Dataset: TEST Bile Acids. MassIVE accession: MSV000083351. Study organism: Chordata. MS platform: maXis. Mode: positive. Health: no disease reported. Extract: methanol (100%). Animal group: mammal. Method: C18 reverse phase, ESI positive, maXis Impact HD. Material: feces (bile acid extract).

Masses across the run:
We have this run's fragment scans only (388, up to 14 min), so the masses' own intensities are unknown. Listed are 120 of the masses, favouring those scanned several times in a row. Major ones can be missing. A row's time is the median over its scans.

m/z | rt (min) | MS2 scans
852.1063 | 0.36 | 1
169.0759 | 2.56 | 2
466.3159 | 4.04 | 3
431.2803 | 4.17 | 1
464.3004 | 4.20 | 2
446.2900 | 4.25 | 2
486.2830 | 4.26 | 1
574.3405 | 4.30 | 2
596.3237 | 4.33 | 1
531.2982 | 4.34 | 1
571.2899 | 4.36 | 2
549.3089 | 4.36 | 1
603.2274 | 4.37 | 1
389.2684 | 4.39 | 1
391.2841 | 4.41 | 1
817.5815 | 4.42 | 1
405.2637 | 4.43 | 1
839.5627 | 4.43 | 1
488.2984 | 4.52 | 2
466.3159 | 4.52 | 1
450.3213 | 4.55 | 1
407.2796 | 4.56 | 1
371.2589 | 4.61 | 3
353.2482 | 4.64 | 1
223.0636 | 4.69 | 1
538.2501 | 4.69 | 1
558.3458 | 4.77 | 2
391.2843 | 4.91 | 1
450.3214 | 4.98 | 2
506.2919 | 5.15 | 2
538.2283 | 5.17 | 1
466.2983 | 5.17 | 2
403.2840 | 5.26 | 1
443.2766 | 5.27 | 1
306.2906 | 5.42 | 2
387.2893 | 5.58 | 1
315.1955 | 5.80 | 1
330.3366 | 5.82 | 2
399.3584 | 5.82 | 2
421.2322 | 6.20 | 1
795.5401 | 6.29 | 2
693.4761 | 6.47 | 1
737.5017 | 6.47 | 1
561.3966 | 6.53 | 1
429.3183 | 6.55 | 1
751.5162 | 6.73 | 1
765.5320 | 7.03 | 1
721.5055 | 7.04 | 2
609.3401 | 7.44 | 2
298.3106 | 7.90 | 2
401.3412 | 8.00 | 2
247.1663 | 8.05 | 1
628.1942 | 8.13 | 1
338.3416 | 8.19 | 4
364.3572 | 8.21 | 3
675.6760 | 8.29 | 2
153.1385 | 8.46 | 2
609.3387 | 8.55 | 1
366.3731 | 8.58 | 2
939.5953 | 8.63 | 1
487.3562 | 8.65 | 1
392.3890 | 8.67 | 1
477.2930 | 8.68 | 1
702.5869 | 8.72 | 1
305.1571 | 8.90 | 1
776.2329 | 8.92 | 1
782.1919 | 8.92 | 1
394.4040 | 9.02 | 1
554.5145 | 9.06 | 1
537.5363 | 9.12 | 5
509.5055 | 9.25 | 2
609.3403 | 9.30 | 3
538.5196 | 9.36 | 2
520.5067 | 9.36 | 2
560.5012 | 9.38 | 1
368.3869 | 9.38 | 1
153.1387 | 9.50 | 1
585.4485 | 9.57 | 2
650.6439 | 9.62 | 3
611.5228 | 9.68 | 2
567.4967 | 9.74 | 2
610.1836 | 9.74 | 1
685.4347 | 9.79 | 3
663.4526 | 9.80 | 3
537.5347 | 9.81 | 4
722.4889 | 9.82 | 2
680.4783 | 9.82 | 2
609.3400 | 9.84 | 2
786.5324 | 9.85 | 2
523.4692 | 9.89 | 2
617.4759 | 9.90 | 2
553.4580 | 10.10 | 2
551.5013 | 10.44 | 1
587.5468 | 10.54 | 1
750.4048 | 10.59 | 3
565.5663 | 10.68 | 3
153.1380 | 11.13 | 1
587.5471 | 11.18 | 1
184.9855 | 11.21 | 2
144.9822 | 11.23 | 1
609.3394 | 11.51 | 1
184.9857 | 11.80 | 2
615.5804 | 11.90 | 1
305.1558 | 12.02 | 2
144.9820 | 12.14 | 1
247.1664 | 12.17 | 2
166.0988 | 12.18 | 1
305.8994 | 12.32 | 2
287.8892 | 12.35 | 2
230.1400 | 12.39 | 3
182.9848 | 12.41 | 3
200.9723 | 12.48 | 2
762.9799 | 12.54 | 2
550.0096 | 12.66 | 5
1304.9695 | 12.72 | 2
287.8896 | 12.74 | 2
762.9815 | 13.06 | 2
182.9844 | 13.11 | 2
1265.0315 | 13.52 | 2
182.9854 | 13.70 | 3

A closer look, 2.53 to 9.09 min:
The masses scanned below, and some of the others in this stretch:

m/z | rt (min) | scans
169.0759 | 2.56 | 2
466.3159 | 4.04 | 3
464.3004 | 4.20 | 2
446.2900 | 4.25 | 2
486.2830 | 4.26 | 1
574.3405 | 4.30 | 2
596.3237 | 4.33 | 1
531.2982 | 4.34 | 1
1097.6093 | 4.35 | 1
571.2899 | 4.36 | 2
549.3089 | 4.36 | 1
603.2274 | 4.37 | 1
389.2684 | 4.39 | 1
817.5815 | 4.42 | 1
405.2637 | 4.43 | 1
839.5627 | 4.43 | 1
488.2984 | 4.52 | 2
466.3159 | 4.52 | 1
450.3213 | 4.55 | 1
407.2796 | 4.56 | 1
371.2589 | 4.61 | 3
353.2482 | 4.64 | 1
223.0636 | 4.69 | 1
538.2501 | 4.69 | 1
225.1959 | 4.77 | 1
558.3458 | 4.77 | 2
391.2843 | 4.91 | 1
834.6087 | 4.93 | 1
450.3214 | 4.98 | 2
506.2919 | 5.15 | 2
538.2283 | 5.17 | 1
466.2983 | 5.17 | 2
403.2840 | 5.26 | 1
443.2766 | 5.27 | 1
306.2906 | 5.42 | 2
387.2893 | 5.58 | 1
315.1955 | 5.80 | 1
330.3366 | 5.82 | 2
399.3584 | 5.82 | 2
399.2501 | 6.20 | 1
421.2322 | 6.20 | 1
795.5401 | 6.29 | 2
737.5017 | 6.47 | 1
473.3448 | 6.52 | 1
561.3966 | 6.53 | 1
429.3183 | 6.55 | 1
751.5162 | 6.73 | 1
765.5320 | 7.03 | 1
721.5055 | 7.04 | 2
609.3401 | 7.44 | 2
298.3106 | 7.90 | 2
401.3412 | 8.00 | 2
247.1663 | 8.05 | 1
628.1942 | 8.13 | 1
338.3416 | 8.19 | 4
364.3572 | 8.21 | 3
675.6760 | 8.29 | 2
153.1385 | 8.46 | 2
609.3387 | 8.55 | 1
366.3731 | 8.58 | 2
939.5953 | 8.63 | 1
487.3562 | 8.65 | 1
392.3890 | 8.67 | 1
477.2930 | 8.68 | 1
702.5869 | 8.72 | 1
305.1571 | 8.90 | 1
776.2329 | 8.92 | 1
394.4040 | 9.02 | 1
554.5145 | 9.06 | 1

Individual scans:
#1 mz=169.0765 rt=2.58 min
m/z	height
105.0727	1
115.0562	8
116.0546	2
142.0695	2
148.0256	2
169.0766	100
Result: Best ion formula, uncertain: C11H9N2+.

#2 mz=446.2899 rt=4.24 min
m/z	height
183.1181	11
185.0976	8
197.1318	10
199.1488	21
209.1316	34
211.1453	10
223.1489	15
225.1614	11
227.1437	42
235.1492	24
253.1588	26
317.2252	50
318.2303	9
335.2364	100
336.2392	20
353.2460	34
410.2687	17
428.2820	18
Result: Precursor loses 2 H2O to 410.2687. [M+H-H2O]+ of C26H41NO6; best candidate, uncertain: 7-oxo-glycodeoxycholate, CC(CCC(=O)NCC(=O)O)C1CCC2C3C(=O)CC4CC(O)CCC4(C)C3CC(O)C12C. Likely class: Steroids and steroid derivatives.
Candidates for C26H41NO6 [M+H-H2O]+, with the chance of each: 7-oxo-glycodeoxycholate, CC(CCC(=O)NCC(=O)O)C1CCC2C3C(=O)CC4CC(O)CCC4(C)C3CC(O)C12C: 0.54; not listed: 0.46

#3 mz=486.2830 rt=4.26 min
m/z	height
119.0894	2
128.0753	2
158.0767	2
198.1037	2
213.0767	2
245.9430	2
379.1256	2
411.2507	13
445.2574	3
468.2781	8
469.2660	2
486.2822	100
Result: Precursor loses C2H5NO2 to 411.2507. Best ion formula, uncertain: C26H41NNaO6+.

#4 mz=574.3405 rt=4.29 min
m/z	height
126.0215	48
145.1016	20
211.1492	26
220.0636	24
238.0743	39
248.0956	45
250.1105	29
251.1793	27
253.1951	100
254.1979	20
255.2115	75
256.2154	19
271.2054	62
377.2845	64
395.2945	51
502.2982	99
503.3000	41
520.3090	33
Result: Precursor loses 3 H2O to 520.3090. Likely CC(CCC(O)C(C)C(=O)NCCS(=O)(=O)O)C1CCC2C3C(O)CC4CC(O)CCC4(C)C3CC(O)C12C or a close isomer (C29H51NO8S, [M+H]+). Likely class: Steroids and steroid derivatives.

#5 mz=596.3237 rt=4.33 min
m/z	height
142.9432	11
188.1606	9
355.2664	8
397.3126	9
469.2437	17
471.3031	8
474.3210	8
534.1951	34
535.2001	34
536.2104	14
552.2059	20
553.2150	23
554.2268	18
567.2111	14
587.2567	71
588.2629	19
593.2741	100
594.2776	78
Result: Comes out with scan 4, and the two masses fit one molecule, C29H51NO8S, as [M+H]+ there and [M+Na]+ here. So this ion is probably C29H51NNaO8S+.

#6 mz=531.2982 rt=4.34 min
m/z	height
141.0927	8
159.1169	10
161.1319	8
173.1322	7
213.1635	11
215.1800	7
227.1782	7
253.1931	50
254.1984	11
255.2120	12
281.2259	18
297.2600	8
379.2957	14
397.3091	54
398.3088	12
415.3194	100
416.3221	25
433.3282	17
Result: Best ion formula, uncertain: C27H47O8S+. This scan alone may not settle the call. Much of the strong signal is not assigned to this ion.

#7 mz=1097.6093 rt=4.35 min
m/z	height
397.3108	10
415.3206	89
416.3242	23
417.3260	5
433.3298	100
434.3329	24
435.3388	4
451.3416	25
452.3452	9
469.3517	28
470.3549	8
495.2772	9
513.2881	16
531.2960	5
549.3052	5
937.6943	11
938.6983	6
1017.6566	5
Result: Best ion formula, uncertain: C54H97O18S2+.

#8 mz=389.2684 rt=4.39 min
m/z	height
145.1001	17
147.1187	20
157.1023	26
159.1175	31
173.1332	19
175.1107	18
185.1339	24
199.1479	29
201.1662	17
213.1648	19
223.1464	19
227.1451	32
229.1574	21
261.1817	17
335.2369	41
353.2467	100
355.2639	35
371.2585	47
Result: Precursor loses H2O to 371.2585, 2 H2O to 353.2467, 3 H2O to 335.2369. Ion formula C24H37O4+; adduct and structure open. Another ion of the same compound would help confirm this.

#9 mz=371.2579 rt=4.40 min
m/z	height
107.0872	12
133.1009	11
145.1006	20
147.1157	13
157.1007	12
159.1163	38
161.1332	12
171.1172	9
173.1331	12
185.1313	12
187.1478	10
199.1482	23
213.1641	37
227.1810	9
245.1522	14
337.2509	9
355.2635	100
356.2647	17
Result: Ion formula C24H35O3+; adduct and structure open. Likely class: Steroids and steroid derivatives.

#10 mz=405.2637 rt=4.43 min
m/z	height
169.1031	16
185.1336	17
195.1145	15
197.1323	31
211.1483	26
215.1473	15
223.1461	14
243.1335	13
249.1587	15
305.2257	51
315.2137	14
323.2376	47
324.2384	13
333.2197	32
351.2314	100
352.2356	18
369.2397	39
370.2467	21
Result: Precursor loses 3 H2O to 351.2314. C24H37O5+; most likely C24H36O5 as [M+H]+. No structure assigned.

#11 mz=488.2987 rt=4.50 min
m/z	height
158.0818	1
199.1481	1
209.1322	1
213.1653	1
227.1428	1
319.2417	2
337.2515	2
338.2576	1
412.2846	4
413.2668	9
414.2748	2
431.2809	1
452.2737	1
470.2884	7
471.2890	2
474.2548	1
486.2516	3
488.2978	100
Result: Precursor loses H2O to 470.2884, C2H5NO2 to 413.2668. [M+Na]+ of C26H43NO6; best candidate, uncertain: glycocholic acid, CC(CCC(=O)NCC(=O)O)C1CCC2C3C(O)CC4CC(O)CCC4(C)C3CC(O)C12C. Likely class: Steroids and steroid derivatives.
Candidates for C26H43NO6 [M+Na]+, with the chance of each: glycocholic acid, CC(CCC(=O)NCC(=O)O)C1CCC2C3C(O)CC4CC(O)CCC4(C)C3CC(O)C12C: 0.63; CC(CCC(=O)NCC(=O)O)C1CCC2C3(O)CCC4CC(O)CCC4(C)C3CC(O)C12C: 0.04; not listed: 0.33

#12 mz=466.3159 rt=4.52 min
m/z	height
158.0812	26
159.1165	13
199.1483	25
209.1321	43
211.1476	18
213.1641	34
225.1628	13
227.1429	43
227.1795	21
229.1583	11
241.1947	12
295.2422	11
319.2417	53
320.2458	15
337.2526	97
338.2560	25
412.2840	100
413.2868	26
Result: Comes out with scan 11, and the two masses fit one molecule, C26H43NO6, as [M+Na]+ there and [M+H]+ here. [M+H]+, C26H43NO6, CC(CCC(=O)NCC(=O)O)C1CCC2C3C(O)CC4CC(O)CCC4(C)C3CC(O)C12C, glycocholic acid [level 2]. (Lipids and lipid-like molecules > Steroids and steroid derivatives)

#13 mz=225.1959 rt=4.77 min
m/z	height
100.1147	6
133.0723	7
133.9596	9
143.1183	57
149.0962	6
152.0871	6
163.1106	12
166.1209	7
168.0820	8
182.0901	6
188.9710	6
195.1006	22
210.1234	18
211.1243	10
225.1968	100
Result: [M+H]+ of C13H24N2O; best candidate, uncertain: Dicyclohexylurea, O=C(NC1CCCCC1)NC1CCCCC1.

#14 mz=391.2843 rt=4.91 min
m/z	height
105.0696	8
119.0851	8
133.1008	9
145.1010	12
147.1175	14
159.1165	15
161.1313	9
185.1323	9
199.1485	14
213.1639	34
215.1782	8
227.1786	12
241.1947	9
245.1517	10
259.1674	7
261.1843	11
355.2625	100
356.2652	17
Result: cholic acid, C24H40O5, [M+H-H2O]+, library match (level 2). SMILES CC(CCC(=O)O)C1CCC2C3C(O)CC4CC(O)CCC4(C)C3CC(O)C12C

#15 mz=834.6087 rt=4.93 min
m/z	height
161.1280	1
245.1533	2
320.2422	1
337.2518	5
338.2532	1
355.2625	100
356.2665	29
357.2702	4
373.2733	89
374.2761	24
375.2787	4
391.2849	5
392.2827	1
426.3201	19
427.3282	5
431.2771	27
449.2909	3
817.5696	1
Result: Elutes with scan 14, and the two masses fit one molecule, C24H40O5, as [M+H-H2O]+ there and [2M+NH4]+ here. The ion is then C48H84NO10+.

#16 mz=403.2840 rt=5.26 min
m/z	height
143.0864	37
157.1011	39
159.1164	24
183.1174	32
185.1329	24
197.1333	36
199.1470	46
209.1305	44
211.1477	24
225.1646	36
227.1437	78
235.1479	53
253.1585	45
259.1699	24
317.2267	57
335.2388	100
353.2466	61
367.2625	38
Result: Precursor loses 2 H2O to 367.2625. Ion formula C25H39O4+; adduct and structure open. Likely class: Steroids and steroid derivatives.
Candidates, with the chance of each: COC(=O)CCC(C)C1CCC2C3C(=O)CC4CC(O)CCC4(C)C3CC(O)C12C as [M+H-H2O]+: 0.38; COC(=O)CCC(C)C1CC(O)C2C3C(O)CC4CC(O)CCC4(C)C3CC(O)C12C as [M+H-2H2O]+: 0.10; not listed: 0.52

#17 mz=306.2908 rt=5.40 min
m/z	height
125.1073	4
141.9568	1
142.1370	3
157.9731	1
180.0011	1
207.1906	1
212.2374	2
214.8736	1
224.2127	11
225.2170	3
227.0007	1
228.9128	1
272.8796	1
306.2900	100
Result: [M+H]+ of C19H35N3; best candidate, uncertain: 1,2,3-tricyclohexylguanidine, C1CCC(N=C(NC2CCCCC2)NC2CCCCC2)CC1.
Candidates for C19H35N3 [M+H]+, with the chance of each: 1,2,3-tricyclohexylguanidine, C1CCC(N=C(NC2CCCCC2)NC2CCCCC2)CC1: 0.57; not listed: 0.43

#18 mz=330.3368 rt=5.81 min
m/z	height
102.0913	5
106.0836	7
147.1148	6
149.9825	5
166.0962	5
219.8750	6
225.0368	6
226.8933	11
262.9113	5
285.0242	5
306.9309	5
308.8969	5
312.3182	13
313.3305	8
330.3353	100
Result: Ion formula C20H44NO2+; adduct and structure open. This scan alone may not settle the call.

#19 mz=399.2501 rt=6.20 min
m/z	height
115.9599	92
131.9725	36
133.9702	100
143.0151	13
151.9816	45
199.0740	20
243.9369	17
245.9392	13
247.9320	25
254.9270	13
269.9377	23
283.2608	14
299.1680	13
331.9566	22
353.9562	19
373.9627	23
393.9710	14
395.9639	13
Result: Best ion formula, uncertain: C18H40O7P+. Much of the strong signal is not assigned to this ion.

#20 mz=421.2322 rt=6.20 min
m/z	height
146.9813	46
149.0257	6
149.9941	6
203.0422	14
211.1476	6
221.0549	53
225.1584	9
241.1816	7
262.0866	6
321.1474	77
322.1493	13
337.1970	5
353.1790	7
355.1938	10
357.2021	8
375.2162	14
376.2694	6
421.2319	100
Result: Ion formula C18H39NaO7P+; adduct and structure open.

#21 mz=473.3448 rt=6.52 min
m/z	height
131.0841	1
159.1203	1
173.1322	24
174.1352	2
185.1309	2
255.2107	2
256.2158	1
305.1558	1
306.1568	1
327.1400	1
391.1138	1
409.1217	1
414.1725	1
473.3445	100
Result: C24H50NaO7+; most likely C24H50O7 as [M+Na]+. No structure assigned. Another ion of the same compound would help confirm this.

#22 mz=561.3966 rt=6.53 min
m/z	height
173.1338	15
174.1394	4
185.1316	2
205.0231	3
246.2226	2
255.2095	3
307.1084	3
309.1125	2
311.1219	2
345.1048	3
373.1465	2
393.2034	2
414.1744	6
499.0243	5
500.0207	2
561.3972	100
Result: Best ion formula, uncertain: C28H58NaO9+. Another ion of the same compound would help confirm this.

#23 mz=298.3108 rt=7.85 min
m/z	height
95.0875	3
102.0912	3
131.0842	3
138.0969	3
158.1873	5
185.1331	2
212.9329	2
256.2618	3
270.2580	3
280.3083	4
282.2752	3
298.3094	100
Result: Best ion formula, uncertain: C19H40NO+. This scan alone may not settle the call.

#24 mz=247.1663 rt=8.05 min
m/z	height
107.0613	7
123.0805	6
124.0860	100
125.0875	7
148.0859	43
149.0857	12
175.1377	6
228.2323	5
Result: Best ion formula, uncertain: C12H19N6+. This spectrum alone may not be enough to confirm it.

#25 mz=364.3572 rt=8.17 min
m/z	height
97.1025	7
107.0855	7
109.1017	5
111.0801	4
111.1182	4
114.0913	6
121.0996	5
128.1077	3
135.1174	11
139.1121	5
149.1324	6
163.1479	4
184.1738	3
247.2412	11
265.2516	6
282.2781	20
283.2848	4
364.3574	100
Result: Tentatively the lipid FA 18:1 amide of cyclohexylamine (C24H45NO, [M+H]+).

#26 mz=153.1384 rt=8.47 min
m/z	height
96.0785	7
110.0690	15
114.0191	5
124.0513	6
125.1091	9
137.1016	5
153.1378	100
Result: Best ion formula, uncertain: C9H17N2+.

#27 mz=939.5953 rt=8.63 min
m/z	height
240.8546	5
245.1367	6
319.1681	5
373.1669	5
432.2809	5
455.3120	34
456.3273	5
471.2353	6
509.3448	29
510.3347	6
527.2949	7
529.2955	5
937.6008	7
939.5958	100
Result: [M+Na]+ of C56H84O10; best candidate, uncertain: CC(C)(C)c1cc(CCC(=O)OCC(CO)(COC(=O)CCc2cc(C(C)(C)C)c(O)c(C(C)(C)C)c2)COC(=O)CCc2cc(C(C)(C)C)c(O)c(C(C)(C)C)c2)cc(C(C)(C)C)c1O. Another ion of the same compound would help confirm this.

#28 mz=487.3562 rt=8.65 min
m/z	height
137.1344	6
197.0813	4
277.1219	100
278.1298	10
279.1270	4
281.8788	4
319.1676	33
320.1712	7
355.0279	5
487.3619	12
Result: Formula candidates: C26H51N2O4S+ 0.53. The first would be C26H50N2O4S as [M+H]+. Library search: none.

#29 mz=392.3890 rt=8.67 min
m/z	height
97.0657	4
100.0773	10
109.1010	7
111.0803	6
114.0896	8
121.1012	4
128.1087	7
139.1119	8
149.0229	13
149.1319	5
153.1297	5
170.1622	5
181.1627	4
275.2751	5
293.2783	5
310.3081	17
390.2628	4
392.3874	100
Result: Fragments with one fitting formula: 139.1119 C9H15O+, 121.1012 C9H13+, 111.0803 C7H11O+, 109.1010 C8H13+. No confident formula. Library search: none.

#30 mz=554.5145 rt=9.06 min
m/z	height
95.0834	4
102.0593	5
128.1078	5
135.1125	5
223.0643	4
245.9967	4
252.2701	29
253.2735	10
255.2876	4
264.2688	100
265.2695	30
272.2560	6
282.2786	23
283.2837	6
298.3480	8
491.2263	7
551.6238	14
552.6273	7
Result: Tentatively the lipid Cer 34:1;O3 (C34H67NO4, [M+H]+). This scan alone may not settle the call.

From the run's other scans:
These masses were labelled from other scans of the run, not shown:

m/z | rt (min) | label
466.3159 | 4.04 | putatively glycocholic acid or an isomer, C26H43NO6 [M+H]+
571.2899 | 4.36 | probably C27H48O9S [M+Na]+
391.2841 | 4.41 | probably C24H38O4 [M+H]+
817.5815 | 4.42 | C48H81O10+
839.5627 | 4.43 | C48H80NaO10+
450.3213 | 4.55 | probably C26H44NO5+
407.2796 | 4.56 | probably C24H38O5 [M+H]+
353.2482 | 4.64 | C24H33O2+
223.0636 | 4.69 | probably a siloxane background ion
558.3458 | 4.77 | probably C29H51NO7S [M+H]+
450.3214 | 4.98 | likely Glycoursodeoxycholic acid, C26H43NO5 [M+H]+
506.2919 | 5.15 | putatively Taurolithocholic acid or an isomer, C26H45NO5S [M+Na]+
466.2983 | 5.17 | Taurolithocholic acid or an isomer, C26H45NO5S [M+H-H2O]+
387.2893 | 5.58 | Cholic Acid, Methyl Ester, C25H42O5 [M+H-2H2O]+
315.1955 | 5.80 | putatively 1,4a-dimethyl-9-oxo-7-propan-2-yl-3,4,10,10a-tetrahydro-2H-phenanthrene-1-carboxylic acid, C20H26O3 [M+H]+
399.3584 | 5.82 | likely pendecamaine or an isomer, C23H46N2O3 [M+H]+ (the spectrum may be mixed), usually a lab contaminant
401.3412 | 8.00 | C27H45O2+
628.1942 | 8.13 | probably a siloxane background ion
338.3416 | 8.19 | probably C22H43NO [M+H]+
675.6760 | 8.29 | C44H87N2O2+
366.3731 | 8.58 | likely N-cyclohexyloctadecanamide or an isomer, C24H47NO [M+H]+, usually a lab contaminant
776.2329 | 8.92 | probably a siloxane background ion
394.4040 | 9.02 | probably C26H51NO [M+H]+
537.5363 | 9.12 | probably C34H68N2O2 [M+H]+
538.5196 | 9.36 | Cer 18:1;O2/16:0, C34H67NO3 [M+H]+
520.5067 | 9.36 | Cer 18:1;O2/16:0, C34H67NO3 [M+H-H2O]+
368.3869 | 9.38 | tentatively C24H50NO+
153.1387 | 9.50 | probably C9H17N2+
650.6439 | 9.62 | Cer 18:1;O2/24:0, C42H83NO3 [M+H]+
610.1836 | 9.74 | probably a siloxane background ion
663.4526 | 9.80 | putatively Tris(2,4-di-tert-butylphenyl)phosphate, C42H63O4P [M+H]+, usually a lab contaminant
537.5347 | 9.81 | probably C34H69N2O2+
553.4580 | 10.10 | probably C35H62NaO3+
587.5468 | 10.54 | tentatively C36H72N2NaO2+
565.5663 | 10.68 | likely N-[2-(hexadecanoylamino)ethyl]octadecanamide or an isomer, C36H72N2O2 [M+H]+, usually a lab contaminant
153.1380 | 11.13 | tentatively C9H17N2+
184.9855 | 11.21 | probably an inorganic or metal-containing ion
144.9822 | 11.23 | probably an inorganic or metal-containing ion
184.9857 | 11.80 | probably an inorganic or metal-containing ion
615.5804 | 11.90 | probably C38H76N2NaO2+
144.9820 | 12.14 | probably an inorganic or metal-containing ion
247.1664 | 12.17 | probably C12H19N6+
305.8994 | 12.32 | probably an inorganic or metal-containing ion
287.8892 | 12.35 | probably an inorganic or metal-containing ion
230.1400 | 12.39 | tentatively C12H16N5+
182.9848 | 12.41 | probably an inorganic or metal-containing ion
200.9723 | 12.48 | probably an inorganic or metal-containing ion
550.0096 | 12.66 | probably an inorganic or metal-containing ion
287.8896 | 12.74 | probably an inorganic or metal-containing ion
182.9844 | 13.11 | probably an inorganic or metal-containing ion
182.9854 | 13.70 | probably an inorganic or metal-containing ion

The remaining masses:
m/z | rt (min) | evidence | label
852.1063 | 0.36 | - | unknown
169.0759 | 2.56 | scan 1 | tentatively C11H9N2+
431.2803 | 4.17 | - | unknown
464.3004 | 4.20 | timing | probably [M+H]+ of the molecule that gives 446.2900 (tentatively 7-oxo-glycodeoxycholate)
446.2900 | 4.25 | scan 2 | tentatively 7-oxo-glycodeoxycholate, C26H41NO6 [M+H-H2O]+
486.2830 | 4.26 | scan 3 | tentatively C26H41NNaO6+
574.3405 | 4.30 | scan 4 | likely CC(CCC(O)C(C)C(=O)NCCS(=O)(=O)O)C1CCC2C3C(O)CC4CC(O)CCC4(C)C3CC(O)C12C or an isomer, C29H51NO8S [M+H]+
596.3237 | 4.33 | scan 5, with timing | probably [M+Na]+ of the molecule that gives 574.3405 (C29H51NO8S)
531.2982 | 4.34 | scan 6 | tentatively C27H47O8S+ (the spectrum may be mixed)
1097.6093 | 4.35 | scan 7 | tentatively C54H97O18S2+
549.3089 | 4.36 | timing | probably [M+H]+ of the molecule that gives 571.2899 (C27H48O9S)
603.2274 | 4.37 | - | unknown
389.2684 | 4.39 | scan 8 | probably C24H37O4+
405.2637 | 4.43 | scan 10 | probably C24H36O5 [M+H]+
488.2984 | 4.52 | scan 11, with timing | probably [M+Na]+ of the molecule that gives 466.3159 (putatively glycocholic acid)
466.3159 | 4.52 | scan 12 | putatively glycocholic acid, C26H43NO6 [M+H]+
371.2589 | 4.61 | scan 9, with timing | probably [M+H-2H2O]+ of the molecule that gives 407.2796 (C24H38O5)
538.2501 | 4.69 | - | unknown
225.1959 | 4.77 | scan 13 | tentatively Dicyclohexylurea, C13H24N2O [M+H]+, usually a lab contaminant
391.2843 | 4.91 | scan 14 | putatively cholic acid, C24H40O5 [M+H-H2O]+
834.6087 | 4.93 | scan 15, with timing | probably [2M+NH4]+ of the molecule that gives 391.2843 (putatively cholic acid)
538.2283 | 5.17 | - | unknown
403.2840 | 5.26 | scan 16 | C25H39O4+
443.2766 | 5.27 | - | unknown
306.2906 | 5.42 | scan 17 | tentatively 1,2,3-tricyclohexylguanidine, C19H35N3 [M+H]+, usually a lab contaminant
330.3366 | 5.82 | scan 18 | probably C20H44NO2+
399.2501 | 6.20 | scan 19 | tentatively C18H40O7P+ (the spectrum may be mixed)
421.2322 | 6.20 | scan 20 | probably C18H39NaO7P+
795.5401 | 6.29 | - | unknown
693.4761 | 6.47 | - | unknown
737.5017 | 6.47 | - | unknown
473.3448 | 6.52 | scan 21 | probably C24H50O7 [M+Na]+
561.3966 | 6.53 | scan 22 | tentatively C28H58NaO9+
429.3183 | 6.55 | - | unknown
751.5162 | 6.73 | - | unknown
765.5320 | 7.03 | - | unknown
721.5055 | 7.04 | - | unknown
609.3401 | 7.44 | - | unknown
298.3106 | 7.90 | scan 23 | tentatively C19H40NO+
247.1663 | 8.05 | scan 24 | tentatively C12H19N6+
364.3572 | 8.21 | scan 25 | tentatively FA 18:1 amide of cyclohexylamine, C24H45NO [M+H]+, usually a lab contaminant
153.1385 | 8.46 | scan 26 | tentatively C9H17N2+
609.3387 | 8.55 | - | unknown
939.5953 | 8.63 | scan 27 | tentatively CC(C)(C)c1cc(CCC(=O)OCC(CO)(COC(=O)CCc2cc(C(C)(C)C)c(O)c(C(C)(C)C)c2)COC(=O)CCc2cc(C(C)(C)C)c(O)c(C(C)(C)C)c2)cc(C(C)(C)C)c1O, C56H84O10 [M+Na]+, usually a lab contaminant
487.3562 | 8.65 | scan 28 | unknown
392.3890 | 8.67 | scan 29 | unknown
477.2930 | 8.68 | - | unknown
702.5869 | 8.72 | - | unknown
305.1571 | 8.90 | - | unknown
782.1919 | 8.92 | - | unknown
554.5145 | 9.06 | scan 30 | tentatively Cer 34:1;O3, C34H67NO4 [M+H]+
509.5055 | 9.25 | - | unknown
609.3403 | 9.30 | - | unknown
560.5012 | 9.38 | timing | probably [M+Na]+ of the molecule that gives 538.5196 (Cer 18:1;O2/16:0)
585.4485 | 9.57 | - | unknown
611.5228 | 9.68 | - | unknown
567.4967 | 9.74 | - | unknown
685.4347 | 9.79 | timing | probably [M+Na]+ of the molecule that gives 663.4526 (putatively Tris(2,4-di-tert-butylphenyl)phosphate), usually a lab contaminant
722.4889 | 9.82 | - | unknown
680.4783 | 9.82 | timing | probably [M+NH4]+ of the molecule that gives 663.4526 (putatively Tris(2,4-di-tert-butylphenyl)phosphate), usually a lab contaminant
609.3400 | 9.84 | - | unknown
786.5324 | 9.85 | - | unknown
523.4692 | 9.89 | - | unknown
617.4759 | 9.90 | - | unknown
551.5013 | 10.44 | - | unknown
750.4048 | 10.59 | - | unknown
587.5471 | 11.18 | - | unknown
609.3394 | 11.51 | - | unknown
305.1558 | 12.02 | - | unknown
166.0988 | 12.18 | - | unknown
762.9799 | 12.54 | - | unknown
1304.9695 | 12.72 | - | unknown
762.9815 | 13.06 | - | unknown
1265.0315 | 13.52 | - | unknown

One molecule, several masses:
- At 4.25 min, 2 masses probably come from one molecule, tentatively 7-oxo-glycodeoxycholate (C26H41NO6): 446.2900 [M+H-H2O]+ and 464.3004 [M+H]+.
- At 4.30 min, 2 masses probably come from one molecule, likely CC(CCC(O)C(C)C(=O)NCCS(=O)(=O)O)C1CCC2C3C(O)CC4CC(O)CCC4(C)C3CC(O)C12C or an isomer (C29H51NO8S): 574.3405 [M+H]+ and 596.3237 [M+Na]+.
- At 4.36 min, 2 masses probably come from one molecule, C27H48O9S: 571.2899 [M+Na]+ and 549.3089 [M+H]+.
- At 4.52 min, 2 masses probably come from one molecule, putatively glycocholic acid (C26H43NO6): 466.3159 [M+H]+ and 488.2984 [M+Na]+.
- At 4.56 min, 2 masses probably come from one molecule, C24H38O5: 407.2796 [M+H]+ and 371.2589 [M+H-2H2O]+.
- At 4.91 min, 2 masses probably come from one molecule, putatively cholic acid (C24H40O5): 391.2843 [M+H-H2O]+ and 834.6087 [2M+NH4]+.
- At 9.36 min, 2 masses probably come from one molecule, Cer 18:1;O2/16:0 (C34H67NO3): 538.5196 [M+H]+ and 560.5012 [M+Na]+.
- At 9.80 min, 3 masses probably come from one molecule, putatively Tris(2,4-di-tert-butylphenyl)phosphate (C42H63O4P), usually a lab contaminant: 663.4526 [M+H]+, 685.4347 [M+Na]+ and 680.4783 [M+NH4]+.